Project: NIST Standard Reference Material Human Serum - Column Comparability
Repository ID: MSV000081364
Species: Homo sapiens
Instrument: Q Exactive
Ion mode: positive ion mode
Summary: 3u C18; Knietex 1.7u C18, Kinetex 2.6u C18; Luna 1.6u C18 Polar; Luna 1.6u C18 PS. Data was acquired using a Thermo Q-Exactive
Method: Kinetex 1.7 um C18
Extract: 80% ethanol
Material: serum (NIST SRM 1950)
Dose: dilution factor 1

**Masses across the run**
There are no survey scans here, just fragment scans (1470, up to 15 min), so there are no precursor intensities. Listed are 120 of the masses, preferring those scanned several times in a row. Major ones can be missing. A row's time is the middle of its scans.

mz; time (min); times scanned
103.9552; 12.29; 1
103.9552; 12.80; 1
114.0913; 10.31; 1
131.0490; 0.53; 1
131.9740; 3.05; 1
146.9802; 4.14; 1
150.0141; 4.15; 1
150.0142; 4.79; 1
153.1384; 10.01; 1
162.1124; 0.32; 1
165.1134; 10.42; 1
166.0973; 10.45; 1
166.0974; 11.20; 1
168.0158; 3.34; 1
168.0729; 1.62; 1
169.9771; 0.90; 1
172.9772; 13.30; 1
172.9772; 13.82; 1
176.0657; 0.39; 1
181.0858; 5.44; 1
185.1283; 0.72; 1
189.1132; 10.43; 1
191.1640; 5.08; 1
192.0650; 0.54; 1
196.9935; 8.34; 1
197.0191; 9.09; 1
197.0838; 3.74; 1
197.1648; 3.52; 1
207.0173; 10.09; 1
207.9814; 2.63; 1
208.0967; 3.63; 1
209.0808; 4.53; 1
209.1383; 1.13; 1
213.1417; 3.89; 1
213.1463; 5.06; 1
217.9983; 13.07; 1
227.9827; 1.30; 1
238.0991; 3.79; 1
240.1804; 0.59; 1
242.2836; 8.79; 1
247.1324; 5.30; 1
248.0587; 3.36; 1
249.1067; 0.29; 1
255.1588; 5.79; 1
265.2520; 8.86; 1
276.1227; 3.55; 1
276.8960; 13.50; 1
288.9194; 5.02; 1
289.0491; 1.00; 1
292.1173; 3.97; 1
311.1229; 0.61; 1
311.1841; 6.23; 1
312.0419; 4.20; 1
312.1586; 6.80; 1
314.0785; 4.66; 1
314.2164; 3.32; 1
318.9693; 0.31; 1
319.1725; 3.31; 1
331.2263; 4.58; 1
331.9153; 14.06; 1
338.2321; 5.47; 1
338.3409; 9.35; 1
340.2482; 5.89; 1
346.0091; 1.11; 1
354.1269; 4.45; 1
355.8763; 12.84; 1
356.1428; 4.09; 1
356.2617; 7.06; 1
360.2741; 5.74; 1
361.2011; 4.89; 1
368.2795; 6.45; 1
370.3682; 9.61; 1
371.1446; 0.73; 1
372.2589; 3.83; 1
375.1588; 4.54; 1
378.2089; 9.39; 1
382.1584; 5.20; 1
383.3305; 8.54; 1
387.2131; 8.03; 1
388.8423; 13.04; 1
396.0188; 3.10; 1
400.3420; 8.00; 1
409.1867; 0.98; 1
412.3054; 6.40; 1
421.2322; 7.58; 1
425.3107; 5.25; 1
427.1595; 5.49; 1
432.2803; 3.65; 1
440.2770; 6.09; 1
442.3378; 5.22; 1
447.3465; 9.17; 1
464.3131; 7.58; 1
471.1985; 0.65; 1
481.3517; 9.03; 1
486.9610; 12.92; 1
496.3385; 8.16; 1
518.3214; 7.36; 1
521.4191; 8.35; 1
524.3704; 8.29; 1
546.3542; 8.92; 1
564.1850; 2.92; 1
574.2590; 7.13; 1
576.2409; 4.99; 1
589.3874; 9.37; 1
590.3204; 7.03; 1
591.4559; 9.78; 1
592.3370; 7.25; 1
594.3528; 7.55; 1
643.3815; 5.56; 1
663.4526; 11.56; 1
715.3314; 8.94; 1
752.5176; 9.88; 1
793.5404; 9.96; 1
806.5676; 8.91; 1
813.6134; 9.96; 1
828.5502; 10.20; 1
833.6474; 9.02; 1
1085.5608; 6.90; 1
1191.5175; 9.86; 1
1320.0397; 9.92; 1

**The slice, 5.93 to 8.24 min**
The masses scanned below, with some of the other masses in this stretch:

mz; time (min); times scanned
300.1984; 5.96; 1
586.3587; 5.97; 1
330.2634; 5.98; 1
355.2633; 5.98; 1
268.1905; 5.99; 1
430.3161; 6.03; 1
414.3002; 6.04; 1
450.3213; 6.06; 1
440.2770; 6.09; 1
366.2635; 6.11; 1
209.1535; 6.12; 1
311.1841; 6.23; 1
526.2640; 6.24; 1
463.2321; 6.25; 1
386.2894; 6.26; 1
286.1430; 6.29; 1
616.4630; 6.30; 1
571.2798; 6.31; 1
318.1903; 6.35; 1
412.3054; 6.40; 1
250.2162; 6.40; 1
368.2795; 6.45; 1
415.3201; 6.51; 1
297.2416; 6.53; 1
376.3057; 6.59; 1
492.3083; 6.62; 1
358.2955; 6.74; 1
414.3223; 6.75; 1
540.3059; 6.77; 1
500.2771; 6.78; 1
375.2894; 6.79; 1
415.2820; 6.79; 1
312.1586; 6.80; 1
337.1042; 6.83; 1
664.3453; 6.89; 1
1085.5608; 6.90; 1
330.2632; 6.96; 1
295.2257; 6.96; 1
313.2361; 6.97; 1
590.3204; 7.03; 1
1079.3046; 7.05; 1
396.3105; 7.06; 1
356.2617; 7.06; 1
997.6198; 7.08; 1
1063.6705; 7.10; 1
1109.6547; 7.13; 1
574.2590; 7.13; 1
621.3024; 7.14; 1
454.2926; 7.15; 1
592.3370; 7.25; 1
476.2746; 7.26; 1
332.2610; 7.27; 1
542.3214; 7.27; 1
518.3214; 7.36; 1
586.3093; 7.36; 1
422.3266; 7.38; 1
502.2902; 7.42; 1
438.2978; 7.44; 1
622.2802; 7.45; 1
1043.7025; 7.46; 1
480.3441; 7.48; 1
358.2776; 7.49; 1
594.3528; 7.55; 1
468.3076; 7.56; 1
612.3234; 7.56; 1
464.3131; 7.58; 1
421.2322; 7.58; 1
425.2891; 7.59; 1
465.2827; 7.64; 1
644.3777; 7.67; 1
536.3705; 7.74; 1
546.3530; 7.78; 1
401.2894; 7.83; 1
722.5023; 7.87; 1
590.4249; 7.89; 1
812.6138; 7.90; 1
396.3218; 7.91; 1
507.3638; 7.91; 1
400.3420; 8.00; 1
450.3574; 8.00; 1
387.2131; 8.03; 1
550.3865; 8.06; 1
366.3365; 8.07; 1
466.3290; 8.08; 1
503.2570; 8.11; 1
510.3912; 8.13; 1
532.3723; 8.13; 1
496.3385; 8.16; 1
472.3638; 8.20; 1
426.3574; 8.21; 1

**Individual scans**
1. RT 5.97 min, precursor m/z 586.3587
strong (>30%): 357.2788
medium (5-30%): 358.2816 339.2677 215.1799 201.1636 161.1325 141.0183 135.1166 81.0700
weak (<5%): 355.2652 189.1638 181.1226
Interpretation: Likely formula C30H48O10 ([M+NH4]+, ion C30H52NO10+). (p = 0.99).
Assigned peaks:
- 81.0700 C6H9+
- 135.1166 C10H15+
- 141.0183 C6H5O4+
- 161.1325 C12H17+
- 181.1226 C11H17O2+
- 189.1638 C14H21+
- 201.1636 C15H21+
- 215.1799 C16H23+
- 357.2788 C24H37O2+
Ranked candidates for C30H48O10 [M+NH4]+:
- CC(CCC(=O)O)C1CCC2C3C(O)CC4CC(OC5OC(C(=O)O)C(O)C(O)C5O)CCC4(C)C3CCC12C, p=14%
- chenodeoxycholoyl-24-O-(beta-glucuronate), CC(CCC(=O)OC1OC(C(=O)O)C(O)C(O)C1O)C1CCC2C3C(O)CC4CC(O)CCC4(C)C3CCC12C, p=11%
- hyodeoxycholate 6-O-(beta-glucuronate), CC(CCC(=O)O)C1CCC2C3CC(OC4OC(C(=O)O)C(O)C(O)C4O)C4CC(O)CCC4(C)C3CCC12C, p=6%
- deoxycholic acid 3-glucuronide, CC(CCC(=O)O)C1CCC2C3CCC4CC(OC5OC(C(=O)O)C(O)C(O)C5O)CCC4(C)C3CC(O)C12C, p=5%
- none of these, p=64%

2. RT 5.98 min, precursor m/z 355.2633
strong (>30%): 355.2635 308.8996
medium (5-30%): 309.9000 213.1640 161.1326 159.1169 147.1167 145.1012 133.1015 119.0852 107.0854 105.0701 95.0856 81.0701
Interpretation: Composition C24H35O2+; not identified further. (p = 0.99). Class: Steroids and steroid derivatives.
Assigned peaks:
- 81.0701 C6H9+
- 95.0856 C7H11+
- 105.0701 C8H9+
- 107.0854 C8H11+
- 119.0852 C9H11+
- 133.1015 C10H13+
- 145.1012 C11H13+
- 147.1167 C11H15+
- 159.1169 C12H15+
- 161.1326 C12H17+
- 213.1640 C16H21+
- 355.2635 C24H35O2+ (precursor)

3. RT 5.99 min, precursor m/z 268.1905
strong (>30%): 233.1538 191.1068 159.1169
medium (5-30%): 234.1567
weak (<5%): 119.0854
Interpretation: Likely formula C15H22O3 ([M+NH4]+, ion C15H26NO3+). (p = 0.99).
Assigned peaks:
- 119.0854 C9H11+
- 159.1169 C12H15+
- 191.1068 C12H15O2+
- 233.1538 C15H21O2+ (loss of H2O + NH3)
Ranked candidates for C15H22O3 [M+NH4]+:
- CCOC(=O)C(C)c1ccc(CC(C)(C)O)cc1 (in silico), p=14%
- CCOC(=O)C(C)c1ccc(C(O)C(C)C)cc1 (in silico), p=3%
- none of these, p=83%

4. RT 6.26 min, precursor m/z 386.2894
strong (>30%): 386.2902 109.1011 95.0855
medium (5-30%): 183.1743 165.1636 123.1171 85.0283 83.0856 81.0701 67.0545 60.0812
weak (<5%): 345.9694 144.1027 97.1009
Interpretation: Likely formula C21H39NO5 ([M+H]+, ion C21H40NO5+). (p = 0.82).
Assigned peaks:
- 60.0812 C3H10N+
- 67.0545 C5H7+
- 81.0701 C6H9+
- 83.0856 C6H11+
- 85.0283 C4H5O2+
- 95.0855 C7H11+
- 97.1009 C7H13+
- 109.1011 C8H13+
- 123.1171 C9H15+
- 144.1027 C7H14NO2+
- 165.1636 C12H21+
- 183.1743 C12H23O+
- 386.2902 C21H40NO5+ (precursor)

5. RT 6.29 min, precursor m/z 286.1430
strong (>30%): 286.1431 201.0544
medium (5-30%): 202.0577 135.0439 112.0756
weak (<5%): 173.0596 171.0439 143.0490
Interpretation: Putatively Piperine (C17H19NO3, [M+H]+): O=C(C=CC=Cc1ccc2c(c1)OCO2)N1CCCCC1.
Assigned peaks:
- 112.0756 C6H10NO+ (piece *C(=O)N1CCCCC1)
- 135.0439 C8H7O2+
- 143.0490 C10H7O+
- 171.0439 C11H7O2+
- 173.0596 C11H9O2+ (piece *C=CC=Cc1ccc2c(c1)OCO2)
- 201.0544 C12H9O3+ (piece *C(=O)C=CC=Cc1ccc2c(c1)OCO2)
- 286.1431 C17H20NO3+ (precursor)

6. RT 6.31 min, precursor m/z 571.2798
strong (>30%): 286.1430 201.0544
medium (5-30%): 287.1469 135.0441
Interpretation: Comes out with scan 5, and together they fit one molecule, C17H19NO3, as [M+H]+ there and [2M+H]+ here. The ion is then C34H39N2O6+.
Assigned peaks:
- 135.0441 C8H7O2+
- 201.0544 C12H9O3+
- 286.1430 C17H20NO3+

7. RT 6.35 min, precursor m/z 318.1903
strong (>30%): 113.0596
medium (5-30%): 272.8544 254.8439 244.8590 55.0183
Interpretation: By mass alone: 113.0596 C6H9O2+, 55.0183 C3H3O+. Candidate ion formulas, none certain: C15H28NO6+, score 0.39. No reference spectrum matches.

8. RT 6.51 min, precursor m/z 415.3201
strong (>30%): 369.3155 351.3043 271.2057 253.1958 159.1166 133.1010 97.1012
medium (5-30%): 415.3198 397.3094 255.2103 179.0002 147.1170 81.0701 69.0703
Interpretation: Composition C27H43O3+; not identified further. (p = 1.00).
Assigned peaks:
- 69.0703 C5H9+
- 81.0701 C6H9+
- 97.1012 C7H13+
- 133.1010 C10H13+
- 147.1170 C11H15+
- 159.1166 C12H15+
- 253.1958 C19H25+
- 255.2103 C19H27+
- 271.2057 C19H27O+
- 351.3043 C26H39+ (loss of CH2O2 + H2O)
- 369.3155 C26H41O+ (loss of CH2O2)
- 397.3094 C27H41O2+ (loss of H2O)
- 415.3198 C27H43O3+ (precursor)

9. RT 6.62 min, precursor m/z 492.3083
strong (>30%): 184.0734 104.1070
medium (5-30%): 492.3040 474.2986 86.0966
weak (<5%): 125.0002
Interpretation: [M+H]+ of LPC 16:2, C24H46NO7P (rule-based lipid annotation). The chain is known only by its carbons and double bonds.
Assigned peaks:
- 86.0966 C5H12N+
- 104.1070 C5H14NO+
- 125.0002 C2H6O4P+
- 184.0734 C5H15NO4P+
- 474.2986 C24H45NO6P+ (loss of H2O)
- 492.3040 C24H47NO7P+ (precursor)

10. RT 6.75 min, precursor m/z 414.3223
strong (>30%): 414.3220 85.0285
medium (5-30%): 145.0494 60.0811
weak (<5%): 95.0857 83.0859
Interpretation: [M+H]+ of CAR 16:1;O, C23H43NO5 (rule-based lipid annotation).
Assigned peaks:
- 60.0811 C3H10N+
- 83.0859 C6H11+
- 85.0285 C4H5O2+
- 95.0857 C7H11+
- 145.0494 C6H9O4+
- 414.3220 C23H44NO5+ (precursor)

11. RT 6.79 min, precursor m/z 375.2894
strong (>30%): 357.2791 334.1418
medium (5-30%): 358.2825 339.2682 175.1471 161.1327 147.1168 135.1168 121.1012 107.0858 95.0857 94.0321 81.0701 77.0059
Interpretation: Composition C24H39O3+; not identified further. (p = 1.00).
Assigned peaks:
- 81.0701 C6H9+
- 95.0857 C7H11+
- 107.0858 C8H11+
- 121.1012 C9H13+
- 135.1168 C10H15+
- 147.1168 C11H15+
- 161.1327 C12H17+
- 339.2682 C24H35O+ (loss of 2 H2O)
- 357.2791 C24H37O2+ (loss of H2O)

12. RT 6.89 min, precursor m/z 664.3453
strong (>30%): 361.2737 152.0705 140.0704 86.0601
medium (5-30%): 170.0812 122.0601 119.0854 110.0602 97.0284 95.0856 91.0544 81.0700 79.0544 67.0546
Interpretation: Likely formula C31H54NO12P ([M+H]+, ion C31H55NO12P+). (p = 0.91).
Assigned peaks:
- 67.0546 C5H7+
- 79.0544 C6H7+
- 81.0700 C6H9+
- 86.0601 C4H8NO+
- 91.0544 C7H7+
- 95.0856 C7H11+
- 97.0284 C5H5O2+
- 110.0602 C6H8NO+
- 119.0854 C9H11+
- 122.0601 C7H8NO+
- 140.0704 C7H10NO2+
- 152.0705 C8H10NO2+
- 170.0812 C8H12NO3+
- 361.2737 C23H37O3+
Ranked candidates for C31H54NO12P [M+H]+:
- CCCCCC=CCC=CCC=CCC=CCCCC(=O)OC(CO)COP(=O)(O)OCCNCC1(O)OCC(O)C(O)C1O (in silico), p=14%
- CCCCCC=CCC=CCC=CCC=CCCCC(=O)OCC(O)COP(=O)(O)OCCNCC1(O)OCC(O)C(O)C1O (in silico), p=8%
- none of these, p=78%

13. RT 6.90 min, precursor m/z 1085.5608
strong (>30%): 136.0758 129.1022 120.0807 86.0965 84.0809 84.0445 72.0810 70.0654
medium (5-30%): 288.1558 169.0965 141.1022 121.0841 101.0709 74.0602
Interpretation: Likely formula C50H76N12O15 ([M+H]+, ion C50H77N12O15+). (p = 0.75).
Assigned peaks:
- 70.0654 C4H8N+
- 72.0810 C4H10N+
- 74.0602 C3H8NO+
- 84.0445 C4H6NO+
- 84.0809 C5H10N+
- 86.0965 C5H12N+
- 101.0709 C4H9N2O+
- 120.0807 C8H10N+
- 129.1022 C6H13N2O+
- 136.0758 C8H10NO+
- 141.1022 C7H13N2O+
- 169.0965 C8H13N2O2+

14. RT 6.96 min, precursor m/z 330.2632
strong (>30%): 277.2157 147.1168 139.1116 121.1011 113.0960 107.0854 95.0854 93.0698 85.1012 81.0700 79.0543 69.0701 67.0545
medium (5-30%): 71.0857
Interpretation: Tentatively CCCCCC1OC1CC1OC1CCCCCCCC(=O)O or a related isomer (C18H32O4, [M+NH4]+). (p = 0.52).
Assigned peaks:
- 67.0545 C5H7+
- 69.0701 C5H9+
- 71.0857 C5H11+
- 79.0543 C6H7+
- 81.0700 C6H9+
- 85.1012 C6H13+
- 93.0698 C7H9+
- 95.0854 C7H11+
- 107.0854 C8H11+
- 113.0960 C7H13O+
- 121.1011 C9H13+
- 139.1116 C9H15O+
- 147.1168 C11H15+
- 277.2157 C18H29O2+ (loss of 2 H2O + NH3)
Ranked candidates for C18H32O4 [M+NH4]+:
- CCCCCC1OC1CC1OC1CCCCCCCC(=O)O, p=41%
- none of these, p=59%

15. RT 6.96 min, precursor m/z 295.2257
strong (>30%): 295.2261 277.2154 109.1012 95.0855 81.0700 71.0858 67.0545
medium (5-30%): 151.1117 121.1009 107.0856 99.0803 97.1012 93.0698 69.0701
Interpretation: Elutes with scan 14, and together they fit one molecule, C18H32O4, as [M+NH4]+ there and [M+H-H2O]+ here. The ion is then C18H31O3+.
Assigned peaks:
- 67.0545 C5H7+
- 69.0701 C5H9+
- 71.0858 C5H11+
- 81.0700 C6H9+
- 93.0698 C7H9+
- 95.0855 C7H11+
- 97.1012 C7H13+
- 99.0803 C6H11O+
- 107.0856 C8H11+
- 109.1012 C8H13+
- 121.1009 C9H13+
- 151.1117 C10H15O+
- 277.2154 C18H29O2+ (loss of H2O)
- 295.2261 C18H31O3+ (precursor)

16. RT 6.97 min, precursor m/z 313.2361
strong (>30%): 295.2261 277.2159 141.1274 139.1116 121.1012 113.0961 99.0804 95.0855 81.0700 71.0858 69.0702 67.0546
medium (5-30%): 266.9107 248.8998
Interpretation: Comes out with scan 14, and the two masses fit one molecule, C18H32O4, as [M+NH4]+ there and [M+H]+ here. That would make the ion C18H33O4+.
Assigned peaks:
- 67.0546 C5H7+
- 69.0702 C5H9+
- 71.0858 C5H11+
- 81.0700 C6H9+
- 95.0855 C7H11+
- 99.0804 C6H11O+
- 113.0961 C7H13O+
- 121.1012 C9H13+
- 139.1116 C9H15O+
- 277.2159 C18H29O2+ (loss of 2 H2O)
- 295.2261 C18H31O3+ (loss of H2O)

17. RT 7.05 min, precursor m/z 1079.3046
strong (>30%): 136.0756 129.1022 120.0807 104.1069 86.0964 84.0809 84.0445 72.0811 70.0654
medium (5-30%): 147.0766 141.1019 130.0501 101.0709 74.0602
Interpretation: By mass alone: 147.0766 C5H11N2O3+, 136.0756 C8H10NO+, 130.0501 C5H8NO3+, 129.1022 C6H13N2O+, 120.0807 C8H10N+, 104.1069 C5H14NO+, 101.0709 C4H9N2O+, 86.0964 C5H12N+, 84.0809 C5H10N+, 84.0445 C4H6NO+, 74.0602 C3H8NO+, 72.0811 C4H10N+, 70.0654 C4H8N+. Often a marker: 136.0756 (tyrosine immonium), 120.0807 (phenylalanine immonium), 104.1069 (choline); isomers are possible. No confident formula. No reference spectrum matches.

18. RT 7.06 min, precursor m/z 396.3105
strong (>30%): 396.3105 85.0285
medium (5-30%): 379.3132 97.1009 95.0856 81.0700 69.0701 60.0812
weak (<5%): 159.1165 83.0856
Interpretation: Composition C23H42NO4+; not identified further. (p = 1.00).
Assigned peaks:
- 60.0812 C3H10N+
- 69.0701 C5H9+
- 81.0700 C6H9+
- 83.0856 C6H11+
- 85.0285 C4H5O2+
- 95.0856 C7H11+
- 97.1009 C7H13+
- 159.1165 C12H15+
- 396.3105 C23H42NO4+ (precursor)

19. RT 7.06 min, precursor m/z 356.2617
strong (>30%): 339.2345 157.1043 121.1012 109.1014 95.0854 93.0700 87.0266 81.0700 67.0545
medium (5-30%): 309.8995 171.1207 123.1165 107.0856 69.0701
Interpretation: Formula C20H37NO2S ([M+H]+), rings plus double bonds: 3. No structure assigned.
Assigned peaks:
- 67.0545 C5H7+
- 69.0701 C5H9+
- 81.0700 C6H9+
- 87.0266 C4H7S+
- 93.0700 C7H9+
- 95.0854 C7H11+
- 107.0856 C8H11+
- 109.1014 C8H13+
- 121.1012 C9H13+
- 123.1165 C9H15+
- 157.1043 C9H17S+
- 171.1207 C10H19S+
- 339.2345 C20H35O2S+ (loss of NH3)

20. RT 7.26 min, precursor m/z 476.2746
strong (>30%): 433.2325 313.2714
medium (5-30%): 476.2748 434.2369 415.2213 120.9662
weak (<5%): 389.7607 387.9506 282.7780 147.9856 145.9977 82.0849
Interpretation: LPE 16:0, C21H44NO7P, [M+Na]+ (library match). The spectrum gives chain length, not branching or attachment site.
Assigned peaks:
- 145.9977 C2H6NNaO3P+
- 415.2213 C19H37NaO6P+ (loss of C2H7NO)
- 433.2325 C19H39NaO7P+ (loss of C2H5N)
- 476.2748 C21H44NNaO7P+ (precursor)

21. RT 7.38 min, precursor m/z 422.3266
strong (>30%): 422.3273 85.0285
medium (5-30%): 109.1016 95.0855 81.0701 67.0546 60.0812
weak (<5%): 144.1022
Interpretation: Composition C25H44NO4+; not identified further. (p = 1.00).
Assigned peaks:
- 60.0812 C3H10N+
- 67.0546 C5H7+
- 81.0701 C6H9+
- 85.0285 C4H5O2+
- 95.0855 C7H11+
- 109.1016 C8H13+
- 144.1022 C7H14NO2+
- 422.3273 C25H44NO4+ (precursor)

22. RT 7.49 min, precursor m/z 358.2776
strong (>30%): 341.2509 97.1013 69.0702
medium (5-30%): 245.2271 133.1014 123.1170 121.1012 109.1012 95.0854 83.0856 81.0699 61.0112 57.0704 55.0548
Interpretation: C20H40NO2S+ fits the precursor's mass; [M+H]+ of C20H39NO2S. Structure not assigned.
Assigned peaks:
- 55.0548 C4H7+
- 57.0704 C4H9+
- 61.0112 C2H5S+
- 69.0702 C5H9+
- 81.0699 C6H9+
- 83.0856 C6H11+
- 95.0854 C7H11+
- 97.1013 C7H13+
- 109.1012 C8H13+
- 121.1012 C9H13+
- 123.1170 C9H15+
- 133.1014 C10H13+
- 245.2271 C18H29+
- 341.2509 C20H37O2S+ (loss of NH3)

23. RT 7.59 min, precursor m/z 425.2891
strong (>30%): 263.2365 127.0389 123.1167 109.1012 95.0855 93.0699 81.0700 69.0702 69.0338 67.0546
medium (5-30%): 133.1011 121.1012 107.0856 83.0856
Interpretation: Composition C24H41O6+; not identified further. (p = 1.00).
Assigned peaks:
- 67.0546 C5H7+
- 69.0338 C4H5O+
- 69.0702 C5H9+
- 81.0700 C6H9+
- 83.0856 C6H11+
- 93.0699 C7H9+
- 95.0855 C7H11+
- 107.0856 C8H11+
- 109.1012 C8H13+
- 121.1012 C9H13+
- 123.1167 C9H15+
- 127.0389 C6H7O3+
- 133.1011 C10H13+
- 263.2365 C18H31O+

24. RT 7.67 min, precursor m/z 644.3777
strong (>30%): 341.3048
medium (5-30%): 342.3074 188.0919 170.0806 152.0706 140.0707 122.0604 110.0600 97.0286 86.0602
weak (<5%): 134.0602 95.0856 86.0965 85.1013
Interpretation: Likely formula C29H58NO12P ([M+H]+, ion C29H59NO12P+). (p = 0.96).
Assigned peaks:
- 85.1013 C6H13+
- 86.0602 C4H8NO+
- 86.0965 C5H12N+
- 95.0856 C7H11+
- 97.0286 C5H5O2+
- 110.0600 C6H8NO+
- 122.0604 C7H8NO+
- 134.0602 C8H8NO+
- 140.0707 C7H10NO2+
- 152.0706 C8H10NO2+
- 170.0806 C8H12NO3+
- 188.0919 C8H14NO4+
- 341.3048 C21H41O3+
Ranked candidates for C29H58NO12P [M+H]+:
- CCCCCCCCCCCCCCCCCC(=O)OCC(O)COP(=O)(O)OCCNCC1(O)OCC(O)C(O)C1O, p=20%
- CCCCCCCCCCCCCCCCCC(=O)OC(CO)COP(=O)(O)OCCNCC1(O)OCC(O)C(O)C1O, p=7%
- CCCCCCCCCCCCCCCCCC(=O)OCC(O)COP(=O)(O)OCCNC1OC(CO)C(O)C(O)C1O (in silico), p=6%
- none of these, p=67%

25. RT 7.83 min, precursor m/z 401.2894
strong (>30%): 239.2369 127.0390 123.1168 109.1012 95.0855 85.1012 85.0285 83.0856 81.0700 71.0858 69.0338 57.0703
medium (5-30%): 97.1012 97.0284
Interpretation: Composition C22H41O6+; not identified further. (p = 1.00).
Assigned peaks:
- 57.0703 C4H9+
- 69.0338 C4H5O+
- 71.0858 C5H11+
- 81.0700 C6H9+
- 83.0856 C6H11+
- 85.0285 C4H5O2+
- 85.1012 C6H13+
- 95.0855 C7H11+
- 97.0284 C5H5O2+
- 97.1012 C7H13+
- 109.1012 C8H13+
- 123.1168 C9H15+
- 127.0390 C6H7O3+
- 239.2369 C16H31O+

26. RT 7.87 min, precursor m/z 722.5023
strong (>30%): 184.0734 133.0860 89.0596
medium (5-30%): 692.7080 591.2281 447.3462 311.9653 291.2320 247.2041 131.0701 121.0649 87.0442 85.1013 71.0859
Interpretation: By mass alone: 133.0860 C6H13O3+, 131.0701 C6H11O3+, 121.0649 C8H9O+, 89.0596 C4H9O2+, 87.0442 C4H7O2+, 85.1013 C6H13+, 71.0859 C5H11+. Often a marker: 133.0860 (polyethylene glycol unit), 89.0596 (polyethylene glycol unit); isomers are possible. No confident formula. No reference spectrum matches.

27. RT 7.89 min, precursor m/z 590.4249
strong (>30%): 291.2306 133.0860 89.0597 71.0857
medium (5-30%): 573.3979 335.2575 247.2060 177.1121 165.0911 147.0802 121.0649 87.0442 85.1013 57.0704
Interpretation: Composition C31H60NO9+; not identified further. (p = 1.00).
Assigned peaks:
- 57.0704 C4H9+
- 71.0857 C5H11+
- 85.1013 C6H13+
- 87.0442 C4H7O2+
- 121.0649 C8H9O+
- 147.0802 C10H11O+
- 165.0911 C10H13O2+
- 247.2060 C17H27O+
- 291.2306 C19H31O2+
- 573.3979 C31H57O9+ (loss of NH3)

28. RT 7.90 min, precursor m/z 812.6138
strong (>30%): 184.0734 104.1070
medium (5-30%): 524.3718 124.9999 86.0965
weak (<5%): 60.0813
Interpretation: Level 3: PC 38:3 | C46H86NO8P | [M+H]+. Only the total of carbons and double bonds is known.
Assigned peaks:
- 60.0813 C3H10N+
- 86.0965 C5H12N+
- 104.1070 C5H14NO+
- 124.9999 C2H6O4P+
- 184.0734 C5H15NO4P+
- 524.3718 C26H55NO7P+

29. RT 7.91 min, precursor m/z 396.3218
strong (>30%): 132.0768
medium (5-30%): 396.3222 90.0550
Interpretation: Likely formula C22H41N3O3 ([M+H]+, ion C22H42N3O3+). (p = 0.97). Class: Carboxylic acids and derivatives.
Assigned peaks:
- 90.0550 C3H8NO2+
- 132.0768 C4H10N3O2+
- 396.3222 C22H42N3O3+ (precursor)

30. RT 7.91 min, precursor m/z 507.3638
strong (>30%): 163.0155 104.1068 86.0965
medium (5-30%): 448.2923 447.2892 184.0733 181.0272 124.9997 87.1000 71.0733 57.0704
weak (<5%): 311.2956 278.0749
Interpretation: Probably LPC O-18:2, C26H52NO6P, as [M+H]+. The selected precursor is its M+1 isotope peak. (p = 0.70)

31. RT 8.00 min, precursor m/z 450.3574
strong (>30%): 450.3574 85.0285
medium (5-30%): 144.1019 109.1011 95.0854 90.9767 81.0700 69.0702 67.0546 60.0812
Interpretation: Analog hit: CAR 20:4 | [M+H]+ | delta +2.0157 | +H2. Formula C27H47NO4, [M+H]+. Probably two more hydrogens (a reduced form); the site is not known. The link is tentative.
Assigned peaks:
- 60.0812 C3H10N+
- 67.0546 C5H7+
- 69.0702 C5H9+
- 81.0700 C6H9+
- 85.0285 C4H5O2+
- 95.0854 C7H11+
- 109.1011 C8H13+
- 144.1019 C7H14NO2+
- 450.3574 C27H48NO4+ (precursor)

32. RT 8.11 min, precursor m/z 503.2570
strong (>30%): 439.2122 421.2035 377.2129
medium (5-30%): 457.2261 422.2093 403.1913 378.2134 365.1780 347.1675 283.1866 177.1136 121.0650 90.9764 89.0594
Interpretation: By mass alone: 121.0650 C8H9O+, 89.0594 C4H9O2+. No confident formula. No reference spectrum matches.

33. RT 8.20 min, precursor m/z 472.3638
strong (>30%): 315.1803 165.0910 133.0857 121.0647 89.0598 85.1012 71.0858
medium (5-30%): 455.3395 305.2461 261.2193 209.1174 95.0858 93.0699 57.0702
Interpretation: Likely formula C26H46O6 ([M+NH4]+, ion C26H50NO6+). (p = 0.99).
Assigned peaks:
- 57.0702 C4H9+
- 71.0858 C5H11+
- 85.1012 C6H13+
- 93.0699 C7H9+
- 95.0858 C7H11+
- 121.0647 C8H9O+
- 165.0910 C10H13O2+
- 209.1174 C12H17O3+
- 315.1803 C16H27O6+
Ranked candidates for C26H46O6 [M+NH4]+:
- CCCCCCCC(C)(C)c1ccc(OCCOCCOCCOCCOCCO)cc1 (in silico), p=7%
- CCCCCCCCCCc1ccc(OCCOCCOCCOCCOCCO)cc1 (in silico), p=6%
- none of these, p=87%

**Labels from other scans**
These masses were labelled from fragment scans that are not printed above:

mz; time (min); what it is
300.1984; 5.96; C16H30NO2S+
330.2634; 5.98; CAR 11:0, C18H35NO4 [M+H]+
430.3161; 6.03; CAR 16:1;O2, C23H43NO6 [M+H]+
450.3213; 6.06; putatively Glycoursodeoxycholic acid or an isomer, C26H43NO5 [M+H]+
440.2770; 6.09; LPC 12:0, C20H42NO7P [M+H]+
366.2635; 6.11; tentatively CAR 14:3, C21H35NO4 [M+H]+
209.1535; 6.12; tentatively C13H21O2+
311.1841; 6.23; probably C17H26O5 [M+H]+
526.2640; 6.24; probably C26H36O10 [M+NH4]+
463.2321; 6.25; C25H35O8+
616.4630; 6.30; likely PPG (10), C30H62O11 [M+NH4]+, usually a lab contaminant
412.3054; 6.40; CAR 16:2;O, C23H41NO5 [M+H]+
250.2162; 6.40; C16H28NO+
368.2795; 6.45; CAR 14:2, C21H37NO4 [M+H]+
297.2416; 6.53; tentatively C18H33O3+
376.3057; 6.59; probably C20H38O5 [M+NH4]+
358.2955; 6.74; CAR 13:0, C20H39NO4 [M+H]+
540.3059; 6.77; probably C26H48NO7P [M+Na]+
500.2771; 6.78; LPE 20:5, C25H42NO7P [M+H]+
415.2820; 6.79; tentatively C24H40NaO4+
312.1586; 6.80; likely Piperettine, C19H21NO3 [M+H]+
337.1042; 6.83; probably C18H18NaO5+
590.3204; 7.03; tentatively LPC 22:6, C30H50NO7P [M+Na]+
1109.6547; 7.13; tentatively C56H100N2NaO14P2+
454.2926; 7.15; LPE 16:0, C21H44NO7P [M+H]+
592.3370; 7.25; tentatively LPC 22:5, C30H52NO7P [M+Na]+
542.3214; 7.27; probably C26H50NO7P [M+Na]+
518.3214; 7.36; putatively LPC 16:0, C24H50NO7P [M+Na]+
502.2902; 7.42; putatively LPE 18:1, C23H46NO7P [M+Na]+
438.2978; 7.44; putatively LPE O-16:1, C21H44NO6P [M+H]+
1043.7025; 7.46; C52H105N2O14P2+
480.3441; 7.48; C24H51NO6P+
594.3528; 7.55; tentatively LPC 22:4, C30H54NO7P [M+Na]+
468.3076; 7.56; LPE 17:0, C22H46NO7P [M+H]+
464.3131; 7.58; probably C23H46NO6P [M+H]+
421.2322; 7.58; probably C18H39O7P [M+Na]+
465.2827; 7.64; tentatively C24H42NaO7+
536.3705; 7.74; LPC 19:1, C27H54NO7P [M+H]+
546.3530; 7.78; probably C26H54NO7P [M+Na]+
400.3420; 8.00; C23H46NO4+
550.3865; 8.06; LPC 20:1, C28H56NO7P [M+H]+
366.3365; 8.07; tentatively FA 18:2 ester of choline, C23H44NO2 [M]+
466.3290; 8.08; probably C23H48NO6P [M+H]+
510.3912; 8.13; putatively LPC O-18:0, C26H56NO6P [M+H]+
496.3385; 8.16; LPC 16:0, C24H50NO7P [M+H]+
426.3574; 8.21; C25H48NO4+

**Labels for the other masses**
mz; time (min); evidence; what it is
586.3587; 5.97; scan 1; probably C30H48O10 [M+NH4]+
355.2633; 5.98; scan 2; C24H35O2+
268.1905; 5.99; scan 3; probably C15H22O3 [M+NH4]+
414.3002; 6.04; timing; probably [M+H-2H2O]+ of the molecule that gives 450.3213 (putatively Glycoursodeoxycholic acid or an isomer)
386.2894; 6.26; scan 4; probably C21H39NO5 [M+H]+
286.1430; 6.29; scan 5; putatively Piperine, C17H19NO3 [M+H]+
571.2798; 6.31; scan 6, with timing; probably [2M+H]+ of the molecule that gives 286.1430 (putatively Piperine)
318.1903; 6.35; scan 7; no label
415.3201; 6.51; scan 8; C27H43O3+
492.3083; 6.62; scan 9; LPC 16:2, C24H46NO7P [M+H]+
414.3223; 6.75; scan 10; CAR 16:1;O, C23H43NO5 [M+H]+
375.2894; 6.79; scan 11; C24H39O3+
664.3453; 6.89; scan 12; probably C31H54NO12P [M+H]+
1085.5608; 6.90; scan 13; probably C50H76N12O15 [M+H]+
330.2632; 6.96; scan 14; tentatively CCCCCC1OC1CC1OC1CCCCCCCC(=O)O or an isomer, C18H32O4 [M+NH4]+
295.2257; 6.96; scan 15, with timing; probably [M+H-H2O]+ of the molecule that gives 330.2632 (tentatively CCCCCC1OC1CC1OC1CCCCCCCC(=O)O or an isomer)
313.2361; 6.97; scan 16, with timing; probably [M+H]+ of the molecule that gives 330.2632 (tentatively CCCCCC1OC1CC1OC1CCCCCCCC(=O)O or an isomer)
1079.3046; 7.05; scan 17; no label
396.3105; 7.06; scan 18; C23H42NO4+
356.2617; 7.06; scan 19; probably C20H37NO2S [M+H]+
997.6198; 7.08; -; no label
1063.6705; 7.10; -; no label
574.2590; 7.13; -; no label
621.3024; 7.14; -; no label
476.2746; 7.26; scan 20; putatively LPE 16:0, C21H44NO7P [M+Na]+
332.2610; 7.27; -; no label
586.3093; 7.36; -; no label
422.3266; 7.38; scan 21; C25H44NO4+
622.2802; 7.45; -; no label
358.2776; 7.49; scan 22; probably C20H39NO2S [M+H]+
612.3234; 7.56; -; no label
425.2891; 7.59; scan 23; C24H41O6+
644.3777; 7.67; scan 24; probably C29H58NO12P [M+H]+
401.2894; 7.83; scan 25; C22H41O6+
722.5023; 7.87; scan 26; no label
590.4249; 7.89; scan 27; C31H60NO9+
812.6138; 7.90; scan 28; PC 38:3, C46H86NO8P [M+H]+
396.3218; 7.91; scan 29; probably C22H41N3O3 [M+H]+
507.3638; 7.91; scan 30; perhaps an isotope peak of C26H53NO6P+
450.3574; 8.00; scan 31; probably C27H47NO4 [M+H]+
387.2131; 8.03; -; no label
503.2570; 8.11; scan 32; no label
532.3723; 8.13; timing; probably [M+Na]+ of the molecule that gives 510.3912 (putatively LPC O-18:0)
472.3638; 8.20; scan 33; probably C26H46O6 [M+NH4]+

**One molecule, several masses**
- At 6.06 min, 2 masses probably come from one molecule, putatively Glycoursodeoxycholic acid or an isomer (C26H43NO5): 450.3213 [M+H]+ and 414.3002 [M+H-2H2O]+.
- At 6.29 min, 2 masses probably come from one molecule, putatively Piperine (C17H19NO3): 286.1430 [M+H]+ and 571.2798 [2M+H]+.
- At 6.96 min, 3 masses probably come from one molecule, tentatively CCCCCC1OC1CC1OC1CCCCCCCC(=O)O or an isomer (C18H32O4): 330.2632 [M+NH4]+, 313.2361 [M+H]+ and 295.2257 [M+H-H2O]+.
- At 8.13 min, 2 masses probably come from one molecule, putatively LPC O-18:0 (C26H56NO6P): 510.3912 [M+H]+ and 532.3723 [M+Na]+.